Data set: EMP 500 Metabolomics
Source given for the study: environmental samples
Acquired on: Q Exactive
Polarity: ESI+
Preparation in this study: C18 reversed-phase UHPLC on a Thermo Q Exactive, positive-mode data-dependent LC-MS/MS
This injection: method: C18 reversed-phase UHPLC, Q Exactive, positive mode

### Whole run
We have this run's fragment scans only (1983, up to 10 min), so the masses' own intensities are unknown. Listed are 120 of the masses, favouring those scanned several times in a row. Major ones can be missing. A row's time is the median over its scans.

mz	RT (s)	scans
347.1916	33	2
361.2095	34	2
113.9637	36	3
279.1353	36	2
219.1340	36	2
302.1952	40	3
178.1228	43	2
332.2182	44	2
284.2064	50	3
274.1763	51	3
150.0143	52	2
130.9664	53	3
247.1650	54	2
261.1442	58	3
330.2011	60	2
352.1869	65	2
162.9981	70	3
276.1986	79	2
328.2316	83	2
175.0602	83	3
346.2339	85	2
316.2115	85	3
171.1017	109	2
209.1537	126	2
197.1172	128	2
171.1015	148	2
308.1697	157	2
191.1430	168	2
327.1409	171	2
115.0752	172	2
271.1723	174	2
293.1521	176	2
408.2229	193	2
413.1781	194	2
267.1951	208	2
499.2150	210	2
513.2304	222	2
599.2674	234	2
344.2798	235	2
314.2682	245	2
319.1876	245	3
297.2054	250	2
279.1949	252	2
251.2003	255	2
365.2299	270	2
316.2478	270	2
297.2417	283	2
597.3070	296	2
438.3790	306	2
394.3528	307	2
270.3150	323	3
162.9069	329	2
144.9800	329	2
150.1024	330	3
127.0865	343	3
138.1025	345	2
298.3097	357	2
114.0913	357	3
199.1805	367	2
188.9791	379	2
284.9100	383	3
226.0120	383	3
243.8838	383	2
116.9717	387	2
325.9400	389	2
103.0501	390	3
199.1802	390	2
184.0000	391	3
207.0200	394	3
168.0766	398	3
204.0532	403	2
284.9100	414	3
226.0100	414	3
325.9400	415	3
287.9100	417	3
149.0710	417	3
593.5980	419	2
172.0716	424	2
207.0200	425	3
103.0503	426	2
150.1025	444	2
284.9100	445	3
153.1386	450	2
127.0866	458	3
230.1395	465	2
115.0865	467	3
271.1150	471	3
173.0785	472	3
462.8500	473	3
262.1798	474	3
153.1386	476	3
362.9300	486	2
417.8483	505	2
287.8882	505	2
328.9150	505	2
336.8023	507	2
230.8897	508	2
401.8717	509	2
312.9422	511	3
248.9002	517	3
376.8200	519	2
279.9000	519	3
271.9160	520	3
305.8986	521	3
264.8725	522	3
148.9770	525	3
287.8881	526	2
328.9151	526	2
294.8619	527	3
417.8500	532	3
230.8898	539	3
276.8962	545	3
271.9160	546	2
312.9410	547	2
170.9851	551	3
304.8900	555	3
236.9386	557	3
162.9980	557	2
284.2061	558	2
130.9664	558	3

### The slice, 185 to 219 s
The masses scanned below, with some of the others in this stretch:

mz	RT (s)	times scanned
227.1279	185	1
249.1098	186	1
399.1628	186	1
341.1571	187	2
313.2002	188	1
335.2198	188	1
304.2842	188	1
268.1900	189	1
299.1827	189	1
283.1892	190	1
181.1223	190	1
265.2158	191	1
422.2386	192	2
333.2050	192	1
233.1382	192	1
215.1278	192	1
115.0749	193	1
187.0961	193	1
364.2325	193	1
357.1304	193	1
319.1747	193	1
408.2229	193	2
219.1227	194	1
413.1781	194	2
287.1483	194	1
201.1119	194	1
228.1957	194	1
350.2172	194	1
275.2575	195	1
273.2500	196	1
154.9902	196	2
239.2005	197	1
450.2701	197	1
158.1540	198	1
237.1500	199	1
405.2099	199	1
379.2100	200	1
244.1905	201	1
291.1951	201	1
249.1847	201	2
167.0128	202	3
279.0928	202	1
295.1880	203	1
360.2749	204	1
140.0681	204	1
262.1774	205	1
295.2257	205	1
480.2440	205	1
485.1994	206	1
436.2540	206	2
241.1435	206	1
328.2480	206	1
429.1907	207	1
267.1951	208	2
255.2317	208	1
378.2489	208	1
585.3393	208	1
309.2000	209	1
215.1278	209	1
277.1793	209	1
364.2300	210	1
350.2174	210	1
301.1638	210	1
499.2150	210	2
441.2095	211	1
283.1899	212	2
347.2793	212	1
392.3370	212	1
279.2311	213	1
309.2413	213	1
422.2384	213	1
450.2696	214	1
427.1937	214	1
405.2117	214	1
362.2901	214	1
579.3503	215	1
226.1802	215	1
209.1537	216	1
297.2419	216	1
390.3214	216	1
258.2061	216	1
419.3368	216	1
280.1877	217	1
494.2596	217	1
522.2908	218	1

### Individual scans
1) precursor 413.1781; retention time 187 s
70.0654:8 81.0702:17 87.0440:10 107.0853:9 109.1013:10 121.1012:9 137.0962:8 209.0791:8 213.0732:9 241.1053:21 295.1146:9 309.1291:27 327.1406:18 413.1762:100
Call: Low-mass fragments fit 137.0962 C9H13O+, 121.1012 C9H13+, 109.1013 C8H13+, 107.0853 C8H11+, 87.0440 C4H7O2+, 81.0702 C6H9+, 70.0654 C4H8N+. Formula: undetermined. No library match.

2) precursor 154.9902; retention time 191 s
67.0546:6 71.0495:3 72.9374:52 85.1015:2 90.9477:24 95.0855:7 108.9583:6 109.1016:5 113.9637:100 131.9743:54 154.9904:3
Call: Reads as inorganic or metal-containing ion.

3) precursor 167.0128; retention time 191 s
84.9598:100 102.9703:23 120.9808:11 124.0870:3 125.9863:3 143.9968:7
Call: Reads as inorganic or metal-containing ion.

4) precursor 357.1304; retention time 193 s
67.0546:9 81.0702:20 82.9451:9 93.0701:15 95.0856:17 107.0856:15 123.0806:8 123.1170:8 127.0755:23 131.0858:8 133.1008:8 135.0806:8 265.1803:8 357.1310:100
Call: Likely formula C15H26O7 ([M+K]+, ion C15H26KO7+). Another ion of the same compound would help confirm this.
Fragment ions:
- m/z 67.0546 C5H7+
- m/z 81.0702 C6H9+
- m/z 93.0701 C7H9+
- m/z 95.0856 C7H11+
- m/z 107.0856 C8H11+
- m/z 123.0806 C8H11O+
- m/z 123.1170 C9H15+
- m/z 127.0755 C7H11O2+
- m/z 131.0858 C10H11+
- m/z 133.1008 C10H13+
- m/z 135.0806 C9H11O+
- m/z 357.1310 precursor

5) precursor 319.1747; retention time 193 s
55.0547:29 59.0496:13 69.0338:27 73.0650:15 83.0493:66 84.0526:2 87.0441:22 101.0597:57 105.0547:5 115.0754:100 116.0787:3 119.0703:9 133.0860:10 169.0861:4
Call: Comes out with scan 4, and together they fit one molecule, C15H26O7, as [M+K]+ there and [M+H]+ here. That would make the ion C15H27O7+.
Fragment ions:
- m/z 55.0547 C4H7+
- m/z 59.0496 C3H7O+
- m/z 69.0338 C4H5O+
- m/z 73.0650 C4H9O+
- m/z 83.0493 C5H7O+
- m/z 87.0441 C4H7O2+
- m/z 101.0597 C5H9O2+
- m/z 105.0547 C4H9O3+
- m/z 115.0754 C6H11O2+
- m/z 119.0703 C5H11O3+
- m/z 133.0860 C6H13O3+
- m/z 169.0861 C9H13O3+

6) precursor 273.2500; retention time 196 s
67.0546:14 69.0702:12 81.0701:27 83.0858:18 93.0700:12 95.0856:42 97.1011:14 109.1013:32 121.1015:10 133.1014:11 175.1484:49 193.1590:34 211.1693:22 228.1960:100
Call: Low-mass fragments fit 69.0702 C5H9+, 67.0546 C5H7+. Formula: undetermined. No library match.

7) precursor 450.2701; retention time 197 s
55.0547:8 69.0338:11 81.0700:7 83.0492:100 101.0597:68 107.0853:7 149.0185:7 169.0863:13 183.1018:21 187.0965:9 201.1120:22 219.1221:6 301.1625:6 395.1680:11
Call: Likely formula C21H36O9 ([M+NH4]+, ion C21H40NO9+).
Fragment ions:
- m/z 55.0547 C4H7+
- m/z 69.0338 C4H5O+
- m/z 81.0700 C6H9+
- m/z 83.0492 C5H7O+
- m/z 101.0597 C5H9O2+
- m/z 107.0853 C8H11+
- m/z 169.0863 C9H13O3+
- m/z 183.1018 C10H15O3+
- m/z 187.0965 C9H15O4+
- m/z 201.1120 C10H17O4+
- m/z 219.1221 C10H19O5+

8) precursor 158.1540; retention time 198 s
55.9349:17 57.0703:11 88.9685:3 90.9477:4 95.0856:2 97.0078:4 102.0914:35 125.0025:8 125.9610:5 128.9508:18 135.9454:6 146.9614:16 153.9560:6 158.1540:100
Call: Likely formula C9H19NO ([M+H]+, ion C9H20NO+).

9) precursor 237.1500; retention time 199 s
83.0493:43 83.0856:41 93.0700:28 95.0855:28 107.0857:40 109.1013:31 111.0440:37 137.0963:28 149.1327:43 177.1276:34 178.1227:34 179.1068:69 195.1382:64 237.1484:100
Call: Likely formula C14H20O3 ([M+H]+, ion C14H21O3+).
Fragment ions:
- m/z 83.0493 C5H7O+
- m/z 83.0856 C6H11+
- m/z 93.0700 C7H9+
- m/z 95.0855 C7H11+
- m/z 107.0857 C8H11+
- m/z 109.1013 C8H13+
- m/z 111.0440 C6H7O2+
- m/z 137.0963 C9H13O+
- m/z 149.1327 C11H17+
- m/z 177.1276 C12H17O+
- m/z 179.1068 C11H15O2+
- m/z 195.1382 C12H19O2+
- m/z 237.1484 precursor

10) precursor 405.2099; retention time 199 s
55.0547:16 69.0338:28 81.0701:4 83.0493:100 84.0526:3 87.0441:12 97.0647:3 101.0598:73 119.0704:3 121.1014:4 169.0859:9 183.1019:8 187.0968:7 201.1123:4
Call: Tentative composition C19H33O9+.
Fragment ions:
- m/z 55.0547 C4H7+
- m/z 69.0338 C4H5O+
- m/z 83.0493 C5H7O+
- m/z 87.0441 C4H7O2+
- m/z 101.0598 C5H9O2+
- m/z 169.0859 C9H13O3+
- m/z 183.1019 C10H15O3+
- m/z 187.0968 C9H15O4+
- m/z 201.1123 C10H17O4+

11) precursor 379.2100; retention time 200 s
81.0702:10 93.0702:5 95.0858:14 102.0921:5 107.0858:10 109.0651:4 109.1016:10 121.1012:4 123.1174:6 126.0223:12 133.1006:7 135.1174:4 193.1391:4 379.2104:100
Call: Low-mass fragments fit 135.1174 C10H15+, 133.1006 C10H13+, 123.1174 C9H15+, 121.1012 C9H13+, 109.1016 C8H13+, 109.0651 C7H9O+, 107.0858 C8H11+, 102.0921 C5H12NO+, 95.0858 C7H11+, 93.0702 C7H9+, 81.0702 C6H9+. Formula: undetermined. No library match.

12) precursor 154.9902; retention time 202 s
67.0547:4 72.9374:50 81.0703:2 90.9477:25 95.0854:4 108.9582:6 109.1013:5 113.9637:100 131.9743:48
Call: Reads as inorganic or metal-containing ion.

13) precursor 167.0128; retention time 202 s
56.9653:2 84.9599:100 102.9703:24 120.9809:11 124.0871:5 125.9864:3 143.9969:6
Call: Reads as inorganic or metal-containing ion.

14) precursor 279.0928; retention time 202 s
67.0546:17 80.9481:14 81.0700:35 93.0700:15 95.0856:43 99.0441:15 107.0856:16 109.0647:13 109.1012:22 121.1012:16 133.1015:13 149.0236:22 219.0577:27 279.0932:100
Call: The ion is C18H16OP+.

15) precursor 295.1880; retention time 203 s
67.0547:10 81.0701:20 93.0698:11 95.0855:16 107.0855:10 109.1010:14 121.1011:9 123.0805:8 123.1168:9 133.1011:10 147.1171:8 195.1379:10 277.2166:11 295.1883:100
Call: Likely formula C15H28O4 ([M+Na]+, ion C15H28NaO4+). Another ion of the same compound would help confirm this.
Fragment ions:
- m/z 67.0547 C5H7+
- m/z 81.0701 C6H9+
- m/z 93.0698 C7H9+
- m/z 95.0855 C7H11+
- m/z 107.0855 C8H11+
- m/z 109.1010 C8H13+
- m/z 121.1011 C9H13+
- m/z 123.0805 C8H11O+
- m/z 123.1168 C9H15+
- m/z 133.1011 C10H13+
- m/z 147.1171 C11H15+
- m/z 195.1379 C12H19O2+
- m/z 295.1883 precursor

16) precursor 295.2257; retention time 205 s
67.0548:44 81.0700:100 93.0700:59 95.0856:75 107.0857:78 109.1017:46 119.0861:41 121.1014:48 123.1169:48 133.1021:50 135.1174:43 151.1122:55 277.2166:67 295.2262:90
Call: Likely formula C18H30O3 ([M+H]+, ion C18H31O3+). Class: Fatty Acyls.
Fragment ions:
- m/z 67.0548 C5H7+
- m/z 81.0700 C6H9+
- m/z 93.0700 C7H9+
- m/z 95.0856 C7H11+
- m/z 107.0857 C8H11+
- m/z 109.1017 C8H13+
- m/z 119.0861 C9H11+
- m/z 121.1014 C9H13+
- m/z 123.1169 C9H15+
- m/z 133.1021 C10H13+
- m/z 135.1174 C10H15+
- m/z 151.1122 C10H15O+
- m/z 277.2166 C18H29O2+
- m/z 295.2262 precursor

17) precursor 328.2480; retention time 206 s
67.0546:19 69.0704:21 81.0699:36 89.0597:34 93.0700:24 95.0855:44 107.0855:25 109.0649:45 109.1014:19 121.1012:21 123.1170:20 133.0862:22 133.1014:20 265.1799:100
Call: The ion is C18H34NO4+.
Fragment ions:
- m/z 67.0546 C5H7+
- m/z 69.0704 C5H9+
- m/z 81.0699 C6H9+
- m/z 93.0700 C7H9+
- m/z 95.0855 C7H11+
- m/z 107.0855 C8H11+
- m/z 109.0649 C7H9O+
- m/z 109.1014 C8H13+
- m/z 121.1012 C9H13+
- m/z 123.1170 C9H15+
- m/z 133.1014 C10H13+
- m/z 265.1799 C16H25O3+

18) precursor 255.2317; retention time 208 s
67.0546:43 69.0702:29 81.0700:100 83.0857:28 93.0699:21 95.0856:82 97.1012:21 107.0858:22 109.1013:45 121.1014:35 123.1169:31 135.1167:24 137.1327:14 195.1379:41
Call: The ion is C16H31O2+.
Fragment ions:
- m/z 67.0546 C5H7+
- m/z 69.0702 C5H9+
- m/z 81.0700 C6H9+
- m/z 83.0857 C6H11+
- m/z 93.0699 C7H9+
- m/z 95.0856 C7H11+
- m/z 97.1012 C7H13+
- m/z 107.0858 C8H11+
- m/z 109.1013 C8H13+
- m/z 121.1014 C9H13+
- m/z 123.1169 C9H15+
- m/z 135.1167 C10H15+
- m/z 137.1327 C10H17+

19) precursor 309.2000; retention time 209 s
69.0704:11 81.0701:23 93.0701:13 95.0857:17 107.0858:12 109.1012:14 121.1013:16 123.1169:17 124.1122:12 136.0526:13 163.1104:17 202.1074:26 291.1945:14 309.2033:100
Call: Low-mass fragments fit 124.1122 C8H14N+, 123.1169 C9H15+, 121.1013 C9H13+, 109.1012 C8H13+, 107.0858 C8H11+, 95.0857 C7H11+, 93.0701 C7H9+, 81.0701 C6H9+, 69.0704 C5H9+. Formula: undetermined. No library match.

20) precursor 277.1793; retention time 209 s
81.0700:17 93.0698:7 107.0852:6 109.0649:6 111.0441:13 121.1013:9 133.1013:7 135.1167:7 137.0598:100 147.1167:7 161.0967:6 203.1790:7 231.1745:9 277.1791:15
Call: The ion is C17H25O3+.
Fragment ions:
- m/z 81.0700 C6H9+
- m/z 93.0698 C7H9+
- m/z 107.0852 C8H11+
- m/z 109.0649 C7H9O+
- m/z 111.0441 C6H7O2+
- m/z 121.1013 C9H13+
- m/z 133.1013 C10H13+
- m/z 135.1167 C10H15+
- m/z 137.0598 C8H9O2+
- m/z 147.1167 C11H15+
- m/z 161.0967 C11H13O+
- m/z 203.1790 C15H23+
- m/z 231.1745 C16H23O+
- m/z 277.1791 precursor

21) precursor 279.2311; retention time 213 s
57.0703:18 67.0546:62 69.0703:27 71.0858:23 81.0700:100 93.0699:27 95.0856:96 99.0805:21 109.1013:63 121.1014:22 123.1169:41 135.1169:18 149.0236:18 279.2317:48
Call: The ion is C18H31O2+. Class: Fatty Acyls.
Fragment ions:
- m/z 57.0703 C4H9+
- m/z 67.0546 C5H7+
- m/z 69.0703 C5H9+
- m/z 71.0858 C5H11+
- m/z 81.0700 C6H9+
- m/z 93.0699 C7H9+
- m/z 95.0856 C7H11+
- m/z 99.0805 C6H11O+
- m/z 109.1013 C8H13+
- m/z 121.1014 C9H13+
- m/z 123.1169 C9H15+
- m/z 135.1169 C10H15+
- m/z 279.2317 precursor

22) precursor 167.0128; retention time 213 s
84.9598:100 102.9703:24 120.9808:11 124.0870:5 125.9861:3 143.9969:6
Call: Reads as inorganic or metal-containing ion.

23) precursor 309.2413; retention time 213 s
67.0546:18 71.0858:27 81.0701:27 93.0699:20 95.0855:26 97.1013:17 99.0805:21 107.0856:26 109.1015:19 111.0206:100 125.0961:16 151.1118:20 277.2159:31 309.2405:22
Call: The ion is C19H33O3+. This scan alone may not settle the call.
Fragment ions:
- m/z 67.0546 C5H7+
- m/z 71.0858 C5H11+
- m/z 81.0701 C6H9+
- m/z 93.0699 C7H9+
- m/z 95.0855 C7H11+
- m/z 97.1013 C7H13+
- m/z 99.0805 C6H11O+
- m/z 107.0856 C8H11+
- m/z 109.1015 C8H13+
- m/z 125.0961 C8H13O+
- m/z 151.1118 C10H15O+
- m/z 277.2159 C18H29O2+
- m/z 309.2405 precursor

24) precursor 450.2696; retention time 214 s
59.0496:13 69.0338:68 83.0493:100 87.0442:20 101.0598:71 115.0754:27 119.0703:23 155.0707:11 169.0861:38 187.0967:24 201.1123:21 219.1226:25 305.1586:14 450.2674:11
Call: Likely formula C21H36O9 ([M+NH4]+, ion C21H40NO9+). Class: Carboxylic acids and derivatives.
Fragment ions:
- m/z 59.0496 C3H7O+
- m/z 69.0338 C4H5O+
- m/z 83.0493 C5H7O+
- m/z 87.0442 C4H7O2+
- m/z 101.0598 C5H9O2+
- m/z 115.0754 C6H11O2+
- m/z 119.0703 C5H11O3+
- m/z 155.0707 C8H11O3+
- m/z 169.0861 C9H13O3+
- m/z 187.0967 C9H15O4+
- m/z 201.1123 C10H17O4+
- m/z 219.1226 C10H19O5+
- m/z 305.1586 C14H25O7+
- m/z 450.2674 precursor

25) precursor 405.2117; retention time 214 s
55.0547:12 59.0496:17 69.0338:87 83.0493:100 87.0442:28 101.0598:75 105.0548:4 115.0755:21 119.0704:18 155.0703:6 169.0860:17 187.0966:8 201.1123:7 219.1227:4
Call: Tentative composition C19H33O9+.
Fragment ions:
- m/z 55.0547 C4H7+
- m/z 59.0496 C3H7O+
- m/z 69.0338 C4H5O+
- m/z 83.0493 C5H7O+
- m/z 87.0442 C4H7O2+
- m/z 101.0598 C5H9O2+
- m/z 105.0548 C4H9O3+
- m/z 115.0755 C6H11O2+
- m/z 119.0704 C5H11O3+
- m/z 155.0703 C8H11O3+
- m/z 169.0860 C9H13O3+
- m/z 187.0966 C9H15O4+
- m/z 201.1123 C10H17O4+
- m/z 219.1227 C10H19O5+

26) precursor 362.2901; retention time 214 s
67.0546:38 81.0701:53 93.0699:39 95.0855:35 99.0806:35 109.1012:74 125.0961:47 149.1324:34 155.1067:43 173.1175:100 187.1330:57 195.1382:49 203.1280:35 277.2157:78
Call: Likely formula C19H36O5 ([M+NH4]+, ion C19H40NO5+). Class: Fatty Acyls.
Fragment ions:
- m/z 67.0546 C5H7+
- m/z 81.0701 C6H9+
- m/z 93.0699 C7H9+
- m/z 95.0855 C7H11+
- m/z 99.0806 C6H11O+
- m/z 109.1012 C8H13+
- m/z 125.0961 C8H13O+
- m/z 149.1324 C11H17+
- m/z 155.1067 C9H15O2+
- m/z 173.1175 C9H17O3+
- m/z 187.1330 C10H19O3+
- m/z 195.1382 C12H19O2+
- m/z 203.1280 C10H19O4+
- m/z 277.2157 C18H29O2+

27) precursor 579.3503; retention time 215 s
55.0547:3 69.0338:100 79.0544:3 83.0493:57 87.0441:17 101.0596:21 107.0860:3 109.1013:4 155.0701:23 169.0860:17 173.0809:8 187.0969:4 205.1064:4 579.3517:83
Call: Low-mass fragments fit 87.0441 C4H7O2+, 83.0493 C5H7O+, 69.0338 C4H5O+. Ranked ion formulas (unconfirmed): C32H51O9+, score 0.16; C30H52NaO9+, score 0.08. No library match.

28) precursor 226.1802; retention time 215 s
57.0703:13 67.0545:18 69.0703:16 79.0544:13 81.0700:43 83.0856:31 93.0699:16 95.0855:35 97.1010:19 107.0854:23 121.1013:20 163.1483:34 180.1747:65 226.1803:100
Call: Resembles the [M+H-H2O]+ spectrum of FA 13:1;O2 (m/z 227.1642); the precursor differs by +HN -O. 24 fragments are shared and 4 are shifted. Ion formula C13H24NO2+. Suggests O replaced by NH (such as acid to amide). Treat the relationship as a lead only.
Fragment ions:
- m/z 57.0703 C4H9+
- m/z 67.0545 C5H7+
- m/z 69.0703 C5H9+
- m/z 79.0544 C6H7+
- m/z 81.0700 C6H9+
- m/z 83.0856 C6H11+
- m/z 93.0699 C7H9+
- m/z 95.0855 C7H11+
- m/z 97.1010 C7H13+
- m/z 107.0854 C8H11+
- m/z 121.1013 C9H13+
- m/z 163.1483 C12H19+
- m/z 180.1747 C12H22N+
- m/z 226.1803 precursor

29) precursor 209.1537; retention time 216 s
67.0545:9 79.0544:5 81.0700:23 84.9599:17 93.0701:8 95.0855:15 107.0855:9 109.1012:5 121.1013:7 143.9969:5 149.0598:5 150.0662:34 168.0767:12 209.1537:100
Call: Tentative composition C13H21O2+.
Fragment ions:
- m/z 67.0545 C5H7+
- m/z 79.0544 C6H7+
- m/z 81.0700 C6H9+
- m/z 93.0701 C7H9+
- m/z 95.0855 C7H11+
- m/z 107.0855 C8H11+
- m/z 109.1012 C8H13+
- m/z 121.1013 C9H13+
- m/z 209.1537 precursor

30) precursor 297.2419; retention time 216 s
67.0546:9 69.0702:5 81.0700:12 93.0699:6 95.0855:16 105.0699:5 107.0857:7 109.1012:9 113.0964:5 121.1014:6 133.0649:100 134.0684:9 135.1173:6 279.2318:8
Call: The ion is C18H33O3+.
Fragment ions:
- m/z 67.0546 C5H7+
- m/z 69.0702 C5H9+
- m/z 81.0700 C6H9+
- m/z 93.0699 C7H9+
- m/z 95.0855 C7H11+
- m/z 105.0699 C8H9+
- m/z 107.0857 C8H11+
- m/z 109.1012 C8H13+
- m/z 113.0964 C7H13O+
- m/z 121.1014 C9H13+
- m/z 133.0649 C9H9O+
- m/z 135.1173 C10H15+
- m/z 279.2318 C18H31O2+

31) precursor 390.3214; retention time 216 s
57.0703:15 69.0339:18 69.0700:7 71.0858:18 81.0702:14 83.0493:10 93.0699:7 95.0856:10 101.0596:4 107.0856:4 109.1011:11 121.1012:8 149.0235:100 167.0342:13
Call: The ion is C21H44NO5+. This scan alone may not settle the call.

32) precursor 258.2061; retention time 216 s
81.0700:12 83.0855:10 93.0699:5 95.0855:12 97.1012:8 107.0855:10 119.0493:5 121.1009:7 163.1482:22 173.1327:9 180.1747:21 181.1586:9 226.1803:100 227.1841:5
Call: Likely formula C14H27NO3 ([M+H]+, ion C14H28NO3+). Class: Fatty Acyls.
Fragment ions:
- m/z 81.0700 C6H9+
- m/z 83.0855 C6H11+
- m/z 93.0699 C7H9+
- m/z 95.0855 C7H11+
- m/z 97.1012 C7H13+
- m/z 107.0855 C8H11+
- m/z 119.0493 C8H7O+
- m/z 121.1009 C9H13+
- m/z 163.1482 C12H19+
- m/z 173.1327 C13H17+
- m/z 180.1747 C12H22N+
- m/z 181.1586 C12H21O+
- m/z 226.1803 C13H24NO2+
Chance of each structure for C14H27NO3 [M+H]+:
- COC(=O)CCCCCCCCCCCC(N)=O (in silico): 0.09
- 14-amino-14-oxotetradecanoic acid, NC(=O)CCCCCCCCCCCCC(=O)O (in silico): 0.03
- none of these: 0.88

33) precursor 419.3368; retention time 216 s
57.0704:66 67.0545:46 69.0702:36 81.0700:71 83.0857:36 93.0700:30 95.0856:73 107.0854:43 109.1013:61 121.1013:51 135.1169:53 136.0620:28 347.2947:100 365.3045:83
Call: Likely formula C23H46O6 ([M+H]+, ion C23H47O6+).
Fragment ions:
- m/z 57.0704 C4H9+
- m/z 67.0545 C5H7+
- m/z 69.0702 C5H9+
- m/z 81.0700 C6H9+
- m/z 83.0857 C6H11+
- m/z 93.0700 C7H9+
- m/z 95.0856 C7H11+
- m/z 107.0854 C8H11+
- m/z 109.1013 C8H13+
- m/z 121.1013 C9H13+
- m/z 135.1169 C10H15+
- m/z 347.2947 C23H39O2+
- m/z 365.3045 C23H41O3+
Chance of each structure for C23H46O6 [M+H]+:
- 9,10,12,13-tetrahydroxytricosanoic acid, CCCCCCCCCCC(O)C(O)CC(O)C(O)CCCCCCCC(=O)O: 0.11
- CCCCCCCC(O)C(O)CCC(O)C(O)CCCCCCCCCC(=O)O (in silico): 0.07
- none of these: 0.82

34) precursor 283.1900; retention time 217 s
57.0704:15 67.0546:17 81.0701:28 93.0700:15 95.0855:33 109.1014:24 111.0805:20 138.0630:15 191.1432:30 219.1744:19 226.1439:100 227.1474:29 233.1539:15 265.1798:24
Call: Tentative composition C16H27O4+.
Fragment ions:
- m/z 57.0704 C4H9+
- m/z 67.0546 C5H7+
- m/z 81.0701 C6H9+
- m/z 93.0700 C7H9+
- m/z 95.0855 C7H11+
- m/z 109.1014 C8H13+
- m/z 111.0805 C7H11O+
- m/z 191.1432 C13H19O+
- m/z 219.1744 C15H23O+
- m/z 233.1539 C15H21O2+
- m/z 265.1798 C16H25O3+

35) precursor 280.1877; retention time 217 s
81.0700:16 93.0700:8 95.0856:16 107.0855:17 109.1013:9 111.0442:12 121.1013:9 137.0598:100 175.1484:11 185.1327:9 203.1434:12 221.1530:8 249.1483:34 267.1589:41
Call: Comes out with scan 32, and together they fit one molecule, C14H27NO3, as [M+H]+ there and [M+Na]+ here. So this ion is probably C14H27NNaO3+.
Fragment ions:
- m/z 81.0700 C6H9+
- m/z 93.0700 C7H9+
- m/z 95.0856 C7H11+
- m/z 107.0855 C8H11+
- m/z 109.1013 C8H13+
- m/z 111.0442 C6H7O2+
- m/z 121.1013 C9H13+
- m/z 137.0598 C8H9O2+
- m/z 175.1484 C13H19+
- m/z 185.1327 C14H17+
- m/z 203.1434 C14H19O+
- m/z 221.1530 C14H21O2+

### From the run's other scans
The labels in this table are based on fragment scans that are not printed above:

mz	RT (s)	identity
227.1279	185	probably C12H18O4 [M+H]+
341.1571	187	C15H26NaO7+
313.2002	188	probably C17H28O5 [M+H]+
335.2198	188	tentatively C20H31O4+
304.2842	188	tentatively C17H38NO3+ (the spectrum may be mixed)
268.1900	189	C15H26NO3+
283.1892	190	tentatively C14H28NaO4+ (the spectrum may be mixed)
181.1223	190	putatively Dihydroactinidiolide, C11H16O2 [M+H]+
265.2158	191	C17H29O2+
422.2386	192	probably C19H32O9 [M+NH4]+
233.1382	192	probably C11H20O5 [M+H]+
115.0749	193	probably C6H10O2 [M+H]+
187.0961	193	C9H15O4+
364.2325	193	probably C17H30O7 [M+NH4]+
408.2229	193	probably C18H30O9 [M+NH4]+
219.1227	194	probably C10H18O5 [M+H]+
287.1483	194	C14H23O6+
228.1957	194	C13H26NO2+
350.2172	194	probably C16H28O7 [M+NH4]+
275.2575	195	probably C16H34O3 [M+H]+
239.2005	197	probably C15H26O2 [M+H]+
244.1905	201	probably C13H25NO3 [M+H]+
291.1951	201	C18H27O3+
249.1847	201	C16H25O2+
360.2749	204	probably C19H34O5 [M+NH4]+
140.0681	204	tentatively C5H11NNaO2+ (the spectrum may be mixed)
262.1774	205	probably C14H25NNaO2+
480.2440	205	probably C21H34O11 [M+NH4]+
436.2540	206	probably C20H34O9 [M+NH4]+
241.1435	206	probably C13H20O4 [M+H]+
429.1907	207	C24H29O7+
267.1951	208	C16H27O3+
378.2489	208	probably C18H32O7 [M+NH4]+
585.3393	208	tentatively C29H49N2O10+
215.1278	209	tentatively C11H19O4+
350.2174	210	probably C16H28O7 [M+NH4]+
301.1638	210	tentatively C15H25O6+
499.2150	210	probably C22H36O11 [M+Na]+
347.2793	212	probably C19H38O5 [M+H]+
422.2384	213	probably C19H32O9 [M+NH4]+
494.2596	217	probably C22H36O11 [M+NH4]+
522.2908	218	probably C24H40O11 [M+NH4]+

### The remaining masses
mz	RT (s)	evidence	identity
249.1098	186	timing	probably [M+Na]+ of the molecule that gives 227.1279 (C12H18O4)
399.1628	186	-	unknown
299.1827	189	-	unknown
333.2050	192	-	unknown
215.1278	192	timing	probably [M+H-H2O]+ of the molecule that gives 233.1382 (C11H20O5)
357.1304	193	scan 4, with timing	probably [M+K]+ of the molecule that gives 319.1747 (C15H26O7)
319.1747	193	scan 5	probably C15H26O7 [M+H]+
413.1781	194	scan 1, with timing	probably [M+Na]+ of the molecule that gives 408.2229 (C18H30O9)
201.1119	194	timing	probably [M+H-H2O]+ of the molecule that gives 219.1227 (C10H18O5)
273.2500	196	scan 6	unknown
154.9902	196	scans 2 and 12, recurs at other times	probably an inorganic or metal-containing ion (perhaps background, or a peak's tail)
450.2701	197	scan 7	probably C21H36O9 [M+NH4]+
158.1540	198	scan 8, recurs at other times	probably C9H19NO [M+H]+ (perhaps background, or a peak's tail)
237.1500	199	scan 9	probably C14H20O3 [M+H]+
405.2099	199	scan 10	tentatively C19H33O9+
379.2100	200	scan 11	unknown
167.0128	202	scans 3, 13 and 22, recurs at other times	probably an inorganic or metal-containing ion (perhaps background, or a peak's tail)
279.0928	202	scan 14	probably C18H16OP+
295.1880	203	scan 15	probably C15H28O4 [M+Na]+
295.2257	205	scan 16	probably C18H30O3 [M+H]+
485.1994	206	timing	probably [M+Na]+ of the molecule that gives 480.2440 (C21H34O11)
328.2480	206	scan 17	C18H34NO4+
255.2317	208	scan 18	C16H31O2+
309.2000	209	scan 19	unknown
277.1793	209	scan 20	C17H25O3+
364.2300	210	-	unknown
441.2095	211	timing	probably [M+Na]+ of the molecule that gives 436.2540 (C20H34O9)
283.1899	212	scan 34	tentatively C16H27O4+
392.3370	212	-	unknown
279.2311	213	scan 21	C18H31O2+
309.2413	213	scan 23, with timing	probably [M+H-2H2O]+ of the molecule that gives 362.2901 (C19H36O5)
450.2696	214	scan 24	probably C21H36O9 [M+NH4]+
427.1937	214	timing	probably [M+Na]+ of the molecule that gives 422.2384 (C19H32O9)
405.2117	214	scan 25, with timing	probably [M+H]+ of the molecule that gives 422.2384 (C19H32O9)
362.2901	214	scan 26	probably C19H36O5 [M+NH4]+
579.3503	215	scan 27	unknown
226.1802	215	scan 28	C13H24NO2+
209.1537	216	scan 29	tentatively C13H21O2+
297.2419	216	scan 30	C18H33O3+
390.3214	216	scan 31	probably C21H44NO5+
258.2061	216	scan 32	probably C14H27NO3 [M+H]+
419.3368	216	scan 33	probably C23H46O6 [M+H]+
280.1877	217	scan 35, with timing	probably [M+Na]+ of the molecule that gives 258.2061 (C14H27NO3)

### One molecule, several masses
- At 185 s, 2 masses probably come from one molecule, C12H18O4: 227.1279 [M+H]+ and 249.1098 [M+Na]+.
- At 192 s, 2 masses probably come from one molecule, C11H20O5: 233.1382 [M+H]+ and 215.1278 [M+H-H2O]+.
- At 193 s, 2 masses probably come from one molecule, C15H26O7: 319.1747 [M+H]+ and 357.1304 [M+K]+.
- At 193 s, 2 masses probably come from one molecule, C18H30O9: 408.2229 [M+NH4]+ and 413.1781 [M+Na]+.
- At 194 s, 2 masses probably come from one molecule, C10H18O5: 219.1227 [M+H]+ and 201.1119 [M+H-H2O]+.
- At 205 s, 2 masses probably come from one molecule, C21H34O11: 480.2440 [M+NH4]+ and 485.1994 [M+Na]+.
- At 206 s, 2 masses probably come from one molecule, C20H34O9: 436.2540 [M+NH4]+ and 441.2095 [M+Na]+.
- At 213 s, 3 masses probably come from one molecule, C19H32O9: 422.2384 [M+NH4]+, 405.2117 [M+H]+ and 427.1937 [M+Na]+.
- At 214 s, 2 masses probably come from one molecule, C19H36O5: 362.2901 [M+NH4]+ and 309.2413 [M+H-2H2O]+.
- At 216 s, 2 masses probably come from one molecule, C14H27NO3: 258.2061 [M+H]+ and 280.1877 [M+Na]+.